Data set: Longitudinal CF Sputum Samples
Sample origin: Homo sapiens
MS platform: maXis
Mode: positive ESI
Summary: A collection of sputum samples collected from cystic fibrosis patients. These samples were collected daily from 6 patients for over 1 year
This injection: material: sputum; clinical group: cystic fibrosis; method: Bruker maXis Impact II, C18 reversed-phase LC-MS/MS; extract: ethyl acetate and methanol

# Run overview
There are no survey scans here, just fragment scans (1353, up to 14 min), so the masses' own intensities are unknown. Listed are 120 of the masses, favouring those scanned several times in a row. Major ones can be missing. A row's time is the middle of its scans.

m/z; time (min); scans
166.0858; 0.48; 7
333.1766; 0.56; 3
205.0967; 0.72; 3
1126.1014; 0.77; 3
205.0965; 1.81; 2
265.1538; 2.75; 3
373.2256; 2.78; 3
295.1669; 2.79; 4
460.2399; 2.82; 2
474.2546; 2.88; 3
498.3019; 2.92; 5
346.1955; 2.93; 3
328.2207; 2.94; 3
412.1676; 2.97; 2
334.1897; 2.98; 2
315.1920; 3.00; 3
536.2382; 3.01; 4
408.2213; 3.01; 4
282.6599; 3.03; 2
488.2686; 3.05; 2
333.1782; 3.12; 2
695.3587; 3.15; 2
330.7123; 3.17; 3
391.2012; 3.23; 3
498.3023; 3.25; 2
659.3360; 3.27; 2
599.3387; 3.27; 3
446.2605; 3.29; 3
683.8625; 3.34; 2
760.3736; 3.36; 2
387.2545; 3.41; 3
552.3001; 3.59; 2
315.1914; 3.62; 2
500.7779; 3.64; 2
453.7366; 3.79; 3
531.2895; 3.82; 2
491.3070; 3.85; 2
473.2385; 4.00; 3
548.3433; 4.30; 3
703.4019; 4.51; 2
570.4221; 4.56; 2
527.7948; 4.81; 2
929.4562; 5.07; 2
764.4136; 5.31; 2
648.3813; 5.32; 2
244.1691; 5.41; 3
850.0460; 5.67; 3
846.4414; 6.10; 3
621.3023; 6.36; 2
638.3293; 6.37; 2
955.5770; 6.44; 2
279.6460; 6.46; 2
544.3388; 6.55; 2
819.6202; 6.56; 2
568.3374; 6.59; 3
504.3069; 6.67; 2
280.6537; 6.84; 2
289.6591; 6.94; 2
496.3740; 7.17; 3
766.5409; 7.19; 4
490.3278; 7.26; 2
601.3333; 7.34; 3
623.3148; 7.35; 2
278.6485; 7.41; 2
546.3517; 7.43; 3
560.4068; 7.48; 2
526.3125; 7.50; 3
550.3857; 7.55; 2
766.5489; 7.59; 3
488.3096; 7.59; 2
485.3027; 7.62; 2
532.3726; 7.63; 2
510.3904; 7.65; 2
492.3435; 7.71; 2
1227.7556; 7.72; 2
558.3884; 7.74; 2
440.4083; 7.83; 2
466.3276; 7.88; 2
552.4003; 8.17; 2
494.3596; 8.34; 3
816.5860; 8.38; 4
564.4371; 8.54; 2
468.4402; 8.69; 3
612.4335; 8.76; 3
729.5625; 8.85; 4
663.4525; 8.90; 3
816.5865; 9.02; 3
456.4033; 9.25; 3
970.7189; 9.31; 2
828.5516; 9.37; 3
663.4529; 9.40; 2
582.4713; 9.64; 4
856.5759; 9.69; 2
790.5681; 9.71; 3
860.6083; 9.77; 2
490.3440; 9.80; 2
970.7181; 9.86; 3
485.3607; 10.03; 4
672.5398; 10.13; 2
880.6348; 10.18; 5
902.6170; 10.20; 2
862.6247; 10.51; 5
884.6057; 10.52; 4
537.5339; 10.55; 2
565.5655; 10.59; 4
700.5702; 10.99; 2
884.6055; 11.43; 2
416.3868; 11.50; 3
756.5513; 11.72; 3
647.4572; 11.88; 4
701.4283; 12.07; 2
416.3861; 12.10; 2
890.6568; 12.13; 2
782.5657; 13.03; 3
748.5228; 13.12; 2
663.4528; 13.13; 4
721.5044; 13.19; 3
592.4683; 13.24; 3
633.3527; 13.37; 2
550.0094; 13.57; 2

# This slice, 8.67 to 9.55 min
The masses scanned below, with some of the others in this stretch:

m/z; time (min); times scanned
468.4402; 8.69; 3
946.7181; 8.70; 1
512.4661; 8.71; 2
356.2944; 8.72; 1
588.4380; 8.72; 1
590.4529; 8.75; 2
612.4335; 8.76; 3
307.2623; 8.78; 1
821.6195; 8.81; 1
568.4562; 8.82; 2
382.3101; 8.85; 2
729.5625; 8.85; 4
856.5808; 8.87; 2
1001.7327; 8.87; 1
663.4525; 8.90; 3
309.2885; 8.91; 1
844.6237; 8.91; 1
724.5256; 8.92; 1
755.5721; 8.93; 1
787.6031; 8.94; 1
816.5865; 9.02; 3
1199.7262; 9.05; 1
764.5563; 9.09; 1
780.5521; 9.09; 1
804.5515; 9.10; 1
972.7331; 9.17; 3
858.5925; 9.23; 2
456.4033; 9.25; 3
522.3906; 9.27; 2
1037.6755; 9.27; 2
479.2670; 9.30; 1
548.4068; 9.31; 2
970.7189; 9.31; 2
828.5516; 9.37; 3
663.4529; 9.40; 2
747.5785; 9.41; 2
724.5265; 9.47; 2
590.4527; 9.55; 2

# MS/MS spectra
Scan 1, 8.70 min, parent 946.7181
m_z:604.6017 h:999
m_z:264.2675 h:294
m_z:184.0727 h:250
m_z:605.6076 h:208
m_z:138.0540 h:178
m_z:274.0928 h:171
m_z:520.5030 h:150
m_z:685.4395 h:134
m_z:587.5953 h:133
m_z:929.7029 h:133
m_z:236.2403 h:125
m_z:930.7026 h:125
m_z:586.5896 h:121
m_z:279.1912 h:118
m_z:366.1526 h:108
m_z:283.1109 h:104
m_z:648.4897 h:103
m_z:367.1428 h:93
Likely formula C52H99NO13 ([M+H]+, ion C52H100NO13+). Estimated probability 0.81. Likely class: Sphingolipids.
Annotated peaks:
138.0540 C7H8NO2+
264.2675 C18H34N+
274.0928 C11H16NO7+
283.1109 C21H15O+
366.1526 C18H24NO7+
586.5896 C40H76NO+
604.6017 C40H78NO2+
930.7026 C52H98O13+•

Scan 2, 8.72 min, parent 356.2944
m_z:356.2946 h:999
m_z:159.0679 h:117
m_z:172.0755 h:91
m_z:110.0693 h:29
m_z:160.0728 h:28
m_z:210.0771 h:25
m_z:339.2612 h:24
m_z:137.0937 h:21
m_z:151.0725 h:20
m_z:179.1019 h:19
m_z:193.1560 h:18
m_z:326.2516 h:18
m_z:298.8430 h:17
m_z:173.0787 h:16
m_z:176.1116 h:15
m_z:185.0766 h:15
Composition C24H38NO+; not identified further.

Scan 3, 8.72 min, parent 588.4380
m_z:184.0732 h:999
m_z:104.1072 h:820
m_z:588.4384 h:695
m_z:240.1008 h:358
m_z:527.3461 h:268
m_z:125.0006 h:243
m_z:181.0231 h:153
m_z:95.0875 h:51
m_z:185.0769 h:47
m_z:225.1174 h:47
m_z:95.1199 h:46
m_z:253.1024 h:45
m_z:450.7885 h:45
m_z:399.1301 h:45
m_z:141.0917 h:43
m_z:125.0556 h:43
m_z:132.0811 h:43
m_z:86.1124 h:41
Best ion formula, uncertain: C32H63NO6P+. Estimated probability 0.82.
Annotated peaks:
104.1072 C5H14NO+
132.0811 C9H10N+
184.0732 C5H15NO4P+
588.4384 C32H63NO6P+ precursor

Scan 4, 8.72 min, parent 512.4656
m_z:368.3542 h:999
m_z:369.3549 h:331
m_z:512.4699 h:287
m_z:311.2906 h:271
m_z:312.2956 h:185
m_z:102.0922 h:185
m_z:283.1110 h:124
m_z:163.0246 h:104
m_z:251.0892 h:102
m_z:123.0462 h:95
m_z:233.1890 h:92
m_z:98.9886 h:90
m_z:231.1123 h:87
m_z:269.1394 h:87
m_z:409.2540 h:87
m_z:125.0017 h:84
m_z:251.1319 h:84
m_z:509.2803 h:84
Best ion formula, uncertain: C31H62NO4+. This scan alone may not settle the call.

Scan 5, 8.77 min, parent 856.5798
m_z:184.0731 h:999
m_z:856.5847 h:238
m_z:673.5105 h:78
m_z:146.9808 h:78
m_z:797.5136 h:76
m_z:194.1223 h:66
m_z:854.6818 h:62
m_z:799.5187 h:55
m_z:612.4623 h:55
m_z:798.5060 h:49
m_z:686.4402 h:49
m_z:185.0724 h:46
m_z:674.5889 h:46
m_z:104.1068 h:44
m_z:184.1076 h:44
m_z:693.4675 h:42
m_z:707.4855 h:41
A weak lead: PC 42:8;O, C50H84NO9P, [M+H-H2O]+. Estimated probability 0.58.
Annotated peaks:
104.1068 C5H14NO+
184.0731 C5H15NO4P+
612.4623 C38H62NO5+
797.5136 C47H74O8P+ (loss of C3H9N)
798.5060 C46H73NO8P+ (loss of C4H10)
856.5847 C50H83NO8P+ precursor

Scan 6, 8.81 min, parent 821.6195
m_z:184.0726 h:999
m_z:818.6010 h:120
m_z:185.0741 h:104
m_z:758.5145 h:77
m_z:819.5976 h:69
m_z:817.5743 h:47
A weak lead: PC O-40:6, C48H86NO7P, [M+H]+. The selected precursor is its M+1 isotope peak. Estimated probability 0.70.

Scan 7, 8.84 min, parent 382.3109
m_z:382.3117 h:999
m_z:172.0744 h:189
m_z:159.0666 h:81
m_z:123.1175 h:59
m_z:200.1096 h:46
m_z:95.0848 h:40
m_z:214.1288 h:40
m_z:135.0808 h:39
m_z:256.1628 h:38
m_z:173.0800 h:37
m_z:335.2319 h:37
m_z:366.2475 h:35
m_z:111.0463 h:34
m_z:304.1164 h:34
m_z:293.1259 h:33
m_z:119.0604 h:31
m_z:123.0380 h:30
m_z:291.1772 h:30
Fragments with one fitting formula: 135.0808 C9H11O+, 119.0604 C7H7N2+, 95.0848 C7H11+.

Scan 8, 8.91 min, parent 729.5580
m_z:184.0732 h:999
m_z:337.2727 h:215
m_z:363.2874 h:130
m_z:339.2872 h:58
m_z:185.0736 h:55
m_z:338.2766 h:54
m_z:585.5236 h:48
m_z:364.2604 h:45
Probably PE O-36:3, C41H78NO7P, as [M+H]+. The selected precursor is its M+1 isotope peak. Estimated probability 0.79.

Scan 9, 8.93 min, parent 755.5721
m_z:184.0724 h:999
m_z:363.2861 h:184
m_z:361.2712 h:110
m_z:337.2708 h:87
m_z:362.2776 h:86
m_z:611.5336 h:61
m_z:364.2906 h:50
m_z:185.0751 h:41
A weak lead: SM 37:4;O3, C42H79N2O7P, [M+H]+. This scan alone may not settle the call. Estimated probability 0.67.
Annotated peaks:
184.0724 C5H15NO4P+
361.2712 C23H37O3+

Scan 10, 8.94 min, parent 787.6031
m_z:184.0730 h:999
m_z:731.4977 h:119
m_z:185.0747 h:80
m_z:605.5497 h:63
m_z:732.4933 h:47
Composition C44H85NO8P+; not identified further. The selected precursor is its M+1 isotope peak. Estimated probability 0.96.

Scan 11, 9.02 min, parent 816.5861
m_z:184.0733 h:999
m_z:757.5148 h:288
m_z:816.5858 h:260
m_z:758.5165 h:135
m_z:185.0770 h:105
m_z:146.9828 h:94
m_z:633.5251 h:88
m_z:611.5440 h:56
Best ion formula, uncertain: C46H84NNaO7P+. Estimated probability 0.85. Likely class: Glycerophospholipids.
Annotated peaks:
146.9828 C4H4O4P+
633.5251 C43H69O3+
757.5148 C43H75NaO7P+ (loss of C3H9N)
816.5858 C46H84NNaO7P+ precursor

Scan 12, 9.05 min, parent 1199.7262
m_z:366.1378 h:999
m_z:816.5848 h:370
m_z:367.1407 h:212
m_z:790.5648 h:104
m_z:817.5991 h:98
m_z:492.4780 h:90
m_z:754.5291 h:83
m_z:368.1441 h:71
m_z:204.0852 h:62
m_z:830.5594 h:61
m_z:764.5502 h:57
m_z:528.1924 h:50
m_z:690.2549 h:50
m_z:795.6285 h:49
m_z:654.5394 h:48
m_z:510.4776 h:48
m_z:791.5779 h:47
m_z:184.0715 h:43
Best ion formula, uncertain: C58H107N2O23+. Estimated probability 0.58.
Candidates for C58H106N2O23 [M+H]+, with the chance of each:
GA1 d18:1/14:0, CCCCCCCCCCCCCC=CC(O)C(COC1OC(CO)C(OC2OC(CO)C(OC3OC(CO)C(O)C(OC4OC(CO)C(O)C(O)C4O)C3NC(C)=O)C(O)C2O)C(O)C1O)NC(=O)CCCCCCCCCCCCC 0.10
GA1 d20:1/12:0, CCCCCCCCCCCCCCCC=CC(O)C(COC1OC(CO)C(OC2OC(CO)C(OC3OC(CO)C(O)C(OC4OC(CO)C(O)C(O)C4O)C3NC(C)=O)C(O)C2O)C(O)C1O)NC(=O)CCCCCCCCCCC 0.09
GA1 d18:0/36:5, CCCCC=CCCCCCCCC(=O)NC(COC1OC(CO)C(OC2OC(CO)C(OC3OC(CO)C(O)C(OC4OC(CO)C(O)C(O)C4O)C3NC(C)=O)C(O)C2O)C(O)C1O)C(O)CCCCCCCCCCCCCCC 0.05
Gb4Cer d18:1/14:0, CCCCCCCCCCCCCC=CC(O)C(COC1OC(CO)C(OC2OC(CO)C(OC3OC(CO)C(O)C(OC4OC(CO)C(O)C(O)C4NC(C)=O)C3O)C(O)C2O)C(O)C1O)NC(=O)CCCCCCCCCCCCC 0.05
Gb4Cer d18:0/14:1, CCCCC=CCCCCCCCC(=O)NC(COC1OC(CO)C(OC2OC(CO)C(OC3OC(CO)C(O)C(OC4OC(CO)C(O)C(O)C4NC(C)=O)C3O)C(O)C2O)C(O)C1O)C(O)CCCCCCCCCCCCCCC 0.05
not listed 0.66
Annotated peaks:
204.0852 C8H14NO5+
366.1378 C14H24NO10+
492.4780 C32H62NO2+
754.5291 C38H76NO13+
764.5502 C40H78NO12+
790.5648 C42H80NO12+
791.5779 C45H79N2O9+
816.5848 C44H82NO12+
830.5594 C44H80NO13+

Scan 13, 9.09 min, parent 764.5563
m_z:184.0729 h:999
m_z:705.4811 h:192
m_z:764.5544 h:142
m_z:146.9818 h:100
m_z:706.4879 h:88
Best ion formula, uncertain: C42H80NNaO7P+. Estimated probability 0.64.
Annotated peaks:
146.9818 C2H5NaO4P+
705.4811 C39H71NaO7P+ (loss of C3H9N)
764.5544 C42H80NNaO7P+ precursor

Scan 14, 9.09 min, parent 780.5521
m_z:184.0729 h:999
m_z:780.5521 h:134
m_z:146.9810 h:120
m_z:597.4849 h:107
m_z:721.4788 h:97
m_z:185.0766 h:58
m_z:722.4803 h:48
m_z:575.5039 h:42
Best ion formula, uncertain: C42H80NNaO8P+. Estimated probability 0.62. Likely class: Glycerophospholipids.
Annotated peaks:
146.9810 C2H5NaO4P+
575.5039 C37H67O4+
721.4788 C39H71NaO8P+ (loss of C3H9N)
780.5521 C42H80NNaO8P+ precursor

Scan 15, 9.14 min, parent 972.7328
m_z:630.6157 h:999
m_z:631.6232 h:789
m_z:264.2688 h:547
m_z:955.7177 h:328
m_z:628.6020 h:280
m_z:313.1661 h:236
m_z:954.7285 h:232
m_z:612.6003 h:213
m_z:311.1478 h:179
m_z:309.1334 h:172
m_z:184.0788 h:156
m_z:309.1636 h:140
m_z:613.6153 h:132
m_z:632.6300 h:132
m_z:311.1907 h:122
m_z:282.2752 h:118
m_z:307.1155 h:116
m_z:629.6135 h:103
Likely formula C54H101NO13 ([M+H]+, ion C54H102NO13+). Estimated probability 0.94.
Annotated peaks:
264.2688 C18H34N+
307.1155 C16H19O6+
309.1334 C16H21O6+
309.1636 C24H21+
311.1478 C16H23O6+
313.1661 C19H23NO3+•
613.6153 C42H79NO+•
628.6020 C42H78NO2+
630.6157 C42H80NO2+
632.6300 C42H82NO2+

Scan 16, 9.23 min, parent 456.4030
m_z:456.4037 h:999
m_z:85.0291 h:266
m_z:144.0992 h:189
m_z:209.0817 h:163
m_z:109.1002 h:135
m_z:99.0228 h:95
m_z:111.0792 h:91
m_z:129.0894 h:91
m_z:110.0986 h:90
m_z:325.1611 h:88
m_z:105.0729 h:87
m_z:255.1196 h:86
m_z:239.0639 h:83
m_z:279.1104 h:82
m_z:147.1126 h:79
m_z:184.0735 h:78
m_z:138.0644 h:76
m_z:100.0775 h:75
Composition C27H54NO4+; not identified further. This scan alone may not settle the call.

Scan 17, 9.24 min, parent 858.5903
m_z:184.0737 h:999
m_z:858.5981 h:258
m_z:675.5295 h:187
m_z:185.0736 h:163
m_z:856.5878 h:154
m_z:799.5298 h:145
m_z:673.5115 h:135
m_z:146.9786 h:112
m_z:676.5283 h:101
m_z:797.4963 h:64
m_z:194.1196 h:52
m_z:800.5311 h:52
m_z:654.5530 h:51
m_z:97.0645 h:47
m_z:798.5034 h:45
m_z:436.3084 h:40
A weak lead: PC 42:9, C50H82NO8P, [M+H]+. The selected precursor is its M+2 isotope peak. Estimated probability 0.69.

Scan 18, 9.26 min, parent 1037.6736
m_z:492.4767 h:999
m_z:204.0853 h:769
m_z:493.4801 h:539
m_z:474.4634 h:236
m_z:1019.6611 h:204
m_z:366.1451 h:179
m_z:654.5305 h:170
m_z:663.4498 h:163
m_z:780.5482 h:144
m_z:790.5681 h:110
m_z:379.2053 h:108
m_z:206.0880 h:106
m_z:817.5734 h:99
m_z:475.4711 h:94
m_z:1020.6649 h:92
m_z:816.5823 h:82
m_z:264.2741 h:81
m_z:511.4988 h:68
Best ion formula, uncertain: C52H97N2O18+. Estimated probability 0.77.
Candidates for C52H96N2O18 [M+H]+, with the chance of each:
GA2 d18:1/14:0, CCCCCCCCCCCCCC=CC(O)C(COC1OC(CO)C(OC2OC(CO)C(OC3OC(CO)C(O)C(O)C3NC(C)=O)C(O)C2O)C(O)C1O)NC(=O)CCCCCCCCCCCCC 0.07
GA2 d20:1/12:0, CCCCCCCCCCCCCCCC=CC(O)C(COC1OC(CO)C(OC2OC(CO)C(OC3OC(CO)C(O)C(O)C3NC(C)=O)C(O)C2O)C(O)C1O)NC(=O)CCCCCCCCCCC 0.06
not listed 0.87
Annotated peaks:
204.0853 C8H14NO5+
366.1451 C22H22O5+•
474.4634 C32H60NO+
492.4767 C32H62NO2+
511.4988 C35H63N2+
654.5305 C38H72NO7+
790.5681 C42H80NO12+
816.5823 C44H82NO12+
1019.6611 C52H95N2O17+ (loss of H2O)

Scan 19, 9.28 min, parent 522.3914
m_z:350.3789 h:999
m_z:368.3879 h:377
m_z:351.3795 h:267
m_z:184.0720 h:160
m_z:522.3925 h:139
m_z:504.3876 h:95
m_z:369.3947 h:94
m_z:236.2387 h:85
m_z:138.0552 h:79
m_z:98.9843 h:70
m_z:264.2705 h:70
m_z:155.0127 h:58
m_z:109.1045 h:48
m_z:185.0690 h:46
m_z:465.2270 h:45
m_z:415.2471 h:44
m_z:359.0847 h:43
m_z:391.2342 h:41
A weak lead: LPE O-22:1, C27H56NO6P, [M+H]+. Estimated probability 0.65.
Annotated peaks:
98.9843 H4O4P+
138.0552 C7H8NO2+
184.0720 C5H15NO4P+
350.3789 C24H48N+
368.3879 C24H50NO+
522.3925 C27H57NO6P+ precursor

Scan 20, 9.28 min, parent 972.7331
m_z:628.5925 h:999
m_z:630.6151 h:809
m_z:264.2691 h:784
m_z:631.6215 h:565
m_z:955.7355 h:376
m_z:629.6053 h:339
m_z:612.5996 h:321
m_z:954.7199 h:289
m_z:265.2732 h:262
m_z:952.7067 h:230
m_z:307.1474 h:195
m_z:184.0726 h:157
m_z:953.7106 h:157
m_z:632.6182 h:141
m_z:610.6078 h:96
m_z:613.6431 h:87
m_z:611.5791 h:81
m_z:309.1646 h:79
Composition C54H102NO13+; not identified further. Estimated probability 1.00. Likely class: Sphingolipids.
Annotated peaks:
264.2691 C18H34N+
307.1474 C24H19+
309.1646 C24H21+
629.6053 C39H81O5+
630.6151 C42H80NO2+
953.7106 C54H99NO12+•
954.7199 C54H100NO12+ (loss of H2O)

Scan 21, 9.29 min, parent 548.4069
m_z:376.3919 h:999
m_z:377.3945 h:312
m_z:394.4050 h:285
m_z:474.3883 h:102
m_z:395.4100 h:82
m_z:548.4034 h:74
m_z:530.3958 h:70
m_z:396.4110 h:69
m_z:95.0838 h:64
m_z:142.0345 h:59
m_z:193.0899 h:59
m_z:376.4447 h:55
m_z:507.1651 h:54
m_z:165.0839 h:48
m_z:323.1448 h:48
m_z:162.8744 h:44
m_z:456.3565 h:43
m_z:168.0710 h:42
A weak lead: LPE O-24:2, C29H58NO6P, [M+H]+. Estimated probability 0.58.
Annotated peaks:
376.3919 C26H50N+
394.4050 C26H52NO+
456.3565 C26H51NO3P+ (loss of C3H8O3)
530.3958 C29H57NO5P+ (loss of H2O)
548.4034 C29H59NO6P+ precursor

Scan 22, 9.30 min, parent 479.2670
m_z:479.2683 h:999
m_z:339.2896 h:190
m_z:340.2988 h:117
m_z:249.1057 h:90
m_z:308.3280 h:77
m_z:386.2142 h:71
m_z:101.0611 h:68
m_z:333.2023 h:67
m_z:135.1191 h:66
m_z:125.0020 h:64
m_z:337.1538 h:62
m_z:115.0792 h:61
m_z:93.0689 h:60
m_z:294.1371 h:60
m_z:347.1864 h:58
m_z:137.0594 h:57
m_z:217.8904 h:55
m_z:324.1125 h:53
Best ion formula, uncertain: C28H41NaO3P+. Another ion of the same compound would help confirm this.

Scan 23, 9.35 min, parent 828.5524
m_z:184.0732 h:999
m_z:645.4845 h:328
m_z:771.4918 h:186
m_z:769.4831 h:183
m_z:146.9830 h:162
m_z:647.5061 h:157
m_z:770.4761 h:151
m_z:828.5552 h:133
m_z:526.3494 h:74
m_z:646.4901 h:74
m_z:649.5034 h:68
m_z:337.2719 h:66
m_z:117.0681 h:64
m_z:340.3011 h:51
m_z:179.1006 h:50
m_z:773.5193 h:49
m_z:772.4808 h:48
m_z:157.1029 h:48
Likely formula C48H78NO8P ([M+H]+, ion C48H79NO8P+). Estimated probability 0.77.
Annotated peaks:
146.9830 C4H4O4P+
184.0732 C5H15NO4P+
337.2719 C21H37O3+
647.5061 C46H65NO+•
770.4761 C44H69NO8P+ (loss of C4H10)
771.4918 C45H72O8P+ (loss of C3H7N)
828.5552 C48H79NO8P+ precursor

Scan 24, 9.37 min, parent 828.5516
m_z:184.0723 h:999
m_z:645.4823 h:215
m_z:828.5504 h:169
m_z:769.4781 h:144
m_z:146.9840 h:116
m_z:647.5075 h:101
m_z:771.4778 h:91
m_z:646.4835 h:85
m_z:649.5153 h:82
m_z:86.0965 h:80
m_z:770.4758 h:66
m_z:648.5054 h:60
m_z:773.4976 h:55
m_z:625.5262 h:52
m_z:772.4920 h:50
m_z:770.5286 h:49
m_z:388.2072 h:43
Likely formula C48H78NO8P ([M+H]+, ion C48H79NO8P+). Estimated probability 0.75.
Annotated peaks:
86.0965 C5H12N+
146.9840 C4H4O4P+
184.0723 C5H15NO4P+
388.2072 C15H35NO8P+
645.4823 C36H70O7P+
769.4781 C45H70O8P+ (loss of C3H9N)
770.4758 C44H69NO8P+ (loss of C4H10)
772.4920 C44H71NO8P+ (loss of C4H8)
828.5504 C48H79NO8P+ precursor

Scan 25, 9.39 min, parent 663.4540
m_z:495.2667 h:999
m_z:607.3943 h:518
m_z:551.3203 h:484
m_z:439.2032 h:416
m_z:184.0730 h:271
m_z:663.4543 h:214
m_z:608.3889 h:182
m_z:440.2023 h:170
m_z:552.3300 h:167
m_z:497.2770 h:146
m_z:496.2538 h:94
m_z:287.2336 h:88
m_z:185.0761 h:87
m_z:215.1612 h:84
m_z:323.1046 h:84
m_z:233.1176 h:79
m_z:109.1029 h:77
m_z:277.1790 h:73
[M+H]+ of C42H63O4P; a weak lead is Tris(2,4-di-tert-butylphenyl)phosphate, CC(C)(C)c1ccc(OP(=O)(Oc2ccc(C(C)(C)C)cc2C(C)(C)C)Oc2ccc(C(C)(C)C)cc2C(C)(C)C)c(C(C)(C)C)c1 or something close to it.

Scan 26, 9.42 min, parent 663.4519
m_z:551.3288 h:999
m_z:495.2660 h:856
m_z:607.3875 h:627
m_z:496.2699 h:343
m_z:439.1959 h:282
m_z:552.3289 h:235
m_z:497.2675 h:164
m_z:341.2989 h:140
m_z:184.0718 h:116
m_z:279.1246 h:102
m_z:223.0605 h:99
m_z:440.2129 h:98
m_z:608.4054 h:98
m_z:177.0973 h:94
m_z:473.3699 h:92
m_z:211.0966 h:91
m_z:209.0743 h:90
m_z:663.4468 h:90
Likely Tris(2,4-di-tert-butylphenyl)phosphate, CC(C)(C)c1ccc(OP(=O)(Oc2ccc(C(C)(C)C)cc2C(C)(C)C)Oc2ccc(C(C)(C)C)cc2C(C)(C)C)c(C(C)(C)C)c1 or a close isomer (C42H63O4P, [M+H]+). Estimated probability 0.75.
Candidates for C42H63O4P [M+H]+, with the chance of each:
Tris(2,4-di-tert-butylphenyl)phosphate, CC(C)(C)c1ccc(OP(=O)(Oc2ccc(C(C)(C)C)cc2C(C)(C)C)Oc2ccc(C(C)(C)C)cc2C(C)(C)C)c(C(C)(C)C)c1 0.45
tris(2,6-ditert-butylphenyl) phosphate, CC(C)(C)c1cccc(C(C)(C)C)c1OP(=O)(Oc1c(C(C)(C)C)cccc1C(C)(C)C)Oc1c(C(C)(C)C)cccc1C(C)(C)C 0.05
tris(2,5-ditert-butylphenyl) phosphate, CC(C)(C)c1ccc(C(C)(C)C)c(OP(=O)(Oc2cc(C(C)(C)C)ccc2C(C)(C)C)Oc2cc(C(C)(C)C)ccc2C(C)(C)C)c1 0.04
not listed 0.46
Annotated peaks:
495.2660 C30H40O4P+
551.3288 C34H48O4P+
607.3875 C38H56O4P+ (loss of C4H8)
663.4468 C42H64O4P+ precursor

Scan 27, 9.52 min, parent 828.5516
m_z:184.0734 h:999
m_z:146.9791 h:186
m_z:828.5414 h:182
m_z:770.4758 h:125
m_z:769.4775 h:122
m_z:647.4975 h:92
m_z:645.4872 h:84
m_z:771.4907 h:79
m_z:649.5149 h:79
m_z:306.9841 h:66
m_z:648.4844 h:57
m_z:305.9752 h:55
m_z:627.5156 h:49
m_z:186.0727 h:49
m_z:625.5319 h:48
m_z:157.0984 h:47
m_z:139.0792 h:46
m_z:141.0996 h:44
Probably PC 40:9, C48H78NO8P, as [M+H]+. Estimated probability 0.76.
Annotated peaks:
184.0734 C5H15NO4P+
647.4975 C36H72O7P+
769.4775 C45H70O8P+ (loss of C3H9N)
770.4758 C44H69NO8P+ (loss of C4H10)
771.4907 C45H72O8P+ (loss of C3H7N)

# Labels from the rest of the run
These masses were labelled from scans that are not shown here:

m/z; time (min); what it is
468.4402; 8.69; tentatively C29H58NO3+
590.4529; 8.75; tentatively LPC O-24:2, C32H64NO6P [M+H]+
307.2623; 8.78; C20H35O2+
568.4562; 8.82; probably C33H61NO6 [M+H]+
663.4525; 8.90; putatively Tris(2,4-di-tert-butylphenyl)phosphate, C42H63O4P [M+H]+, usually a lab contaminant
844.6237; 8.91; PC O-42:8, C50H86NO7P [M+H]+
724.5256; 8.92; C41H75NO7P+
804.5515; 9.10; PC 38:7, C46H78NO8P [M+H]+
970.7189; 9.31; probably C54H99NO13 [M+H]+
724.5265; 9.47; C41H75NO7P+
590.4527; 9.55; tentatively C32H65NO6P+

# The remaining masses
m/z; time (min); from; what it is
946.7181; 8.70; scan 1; probably C52H99NO13 [M+H]+
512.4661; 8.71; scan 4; tentatively C31H62NO4+
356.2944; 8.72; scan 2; probably C24H38NO+
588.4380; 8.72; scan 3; tentatively C32H63NO6P+
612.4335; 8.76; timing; probably [M+Na]+ of the molecule that gives 590.4529 (tentatively LPC O-24:2)
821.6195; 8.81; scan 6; perhaps an isotope peak of C48H87NO7P+
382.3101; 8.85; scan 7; no label
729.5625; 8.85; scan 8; perhaps an isotope peak of C41H79NO7P+
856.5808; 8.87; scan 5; tentatively PC 42:8;O, C50H84NO9P [M+H-H2O]+
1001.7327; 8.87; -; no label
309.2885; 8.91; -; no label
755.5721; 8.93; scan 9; tentatively SM 37:4;O3, C42H79N2O7P [M+H]+
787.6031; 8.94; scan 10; perhaps an isotope peak of C44H85NO8P+
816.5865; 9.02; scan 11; tentatively C46H84NNaO7P+
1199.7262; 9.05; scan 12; tentatively C58H107N2O23+
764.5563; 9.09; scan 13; tentatively C42H80NNaO7P+
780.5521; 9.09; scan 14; tentatively C42H80NNaO8P+
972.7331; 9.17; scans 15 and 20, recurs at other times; probably C54H101NO13 [M+H]+ (perhaps background, or a peak's tail)
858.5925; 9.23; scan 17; perhaps an isotope peak of C50H83NO8P+
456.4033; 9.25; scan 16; probably C27H54NO4+
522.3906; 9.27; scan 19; tentatively LPE O-22:1, C27H56NO6P [M+H]+
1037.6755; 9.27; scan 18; tentatively C52H97N2O18+
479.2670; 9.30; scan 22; tentatively C28H41NaO3P+
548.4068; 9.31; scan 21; tentatively LPE O-24:2, C29H58NO6P [M+H]+
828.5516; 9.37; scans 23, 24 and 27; likely PC 40:9, C48H78NO8P [M+H]+
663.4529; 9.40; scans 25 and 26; likely Tris(2,4-di-tert-butylphenyl)phosphate or an isomer, C42H63O4P [M+H]+, usually a lab contaminant
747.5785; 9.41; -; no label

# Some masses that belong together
- At 8.75 min, 2 masses probably come from one molecule, tentatively LPC O-24:2 (C32H64NO6P): 590.4529 [M+H]+ and 612.4335 [M+Na]+.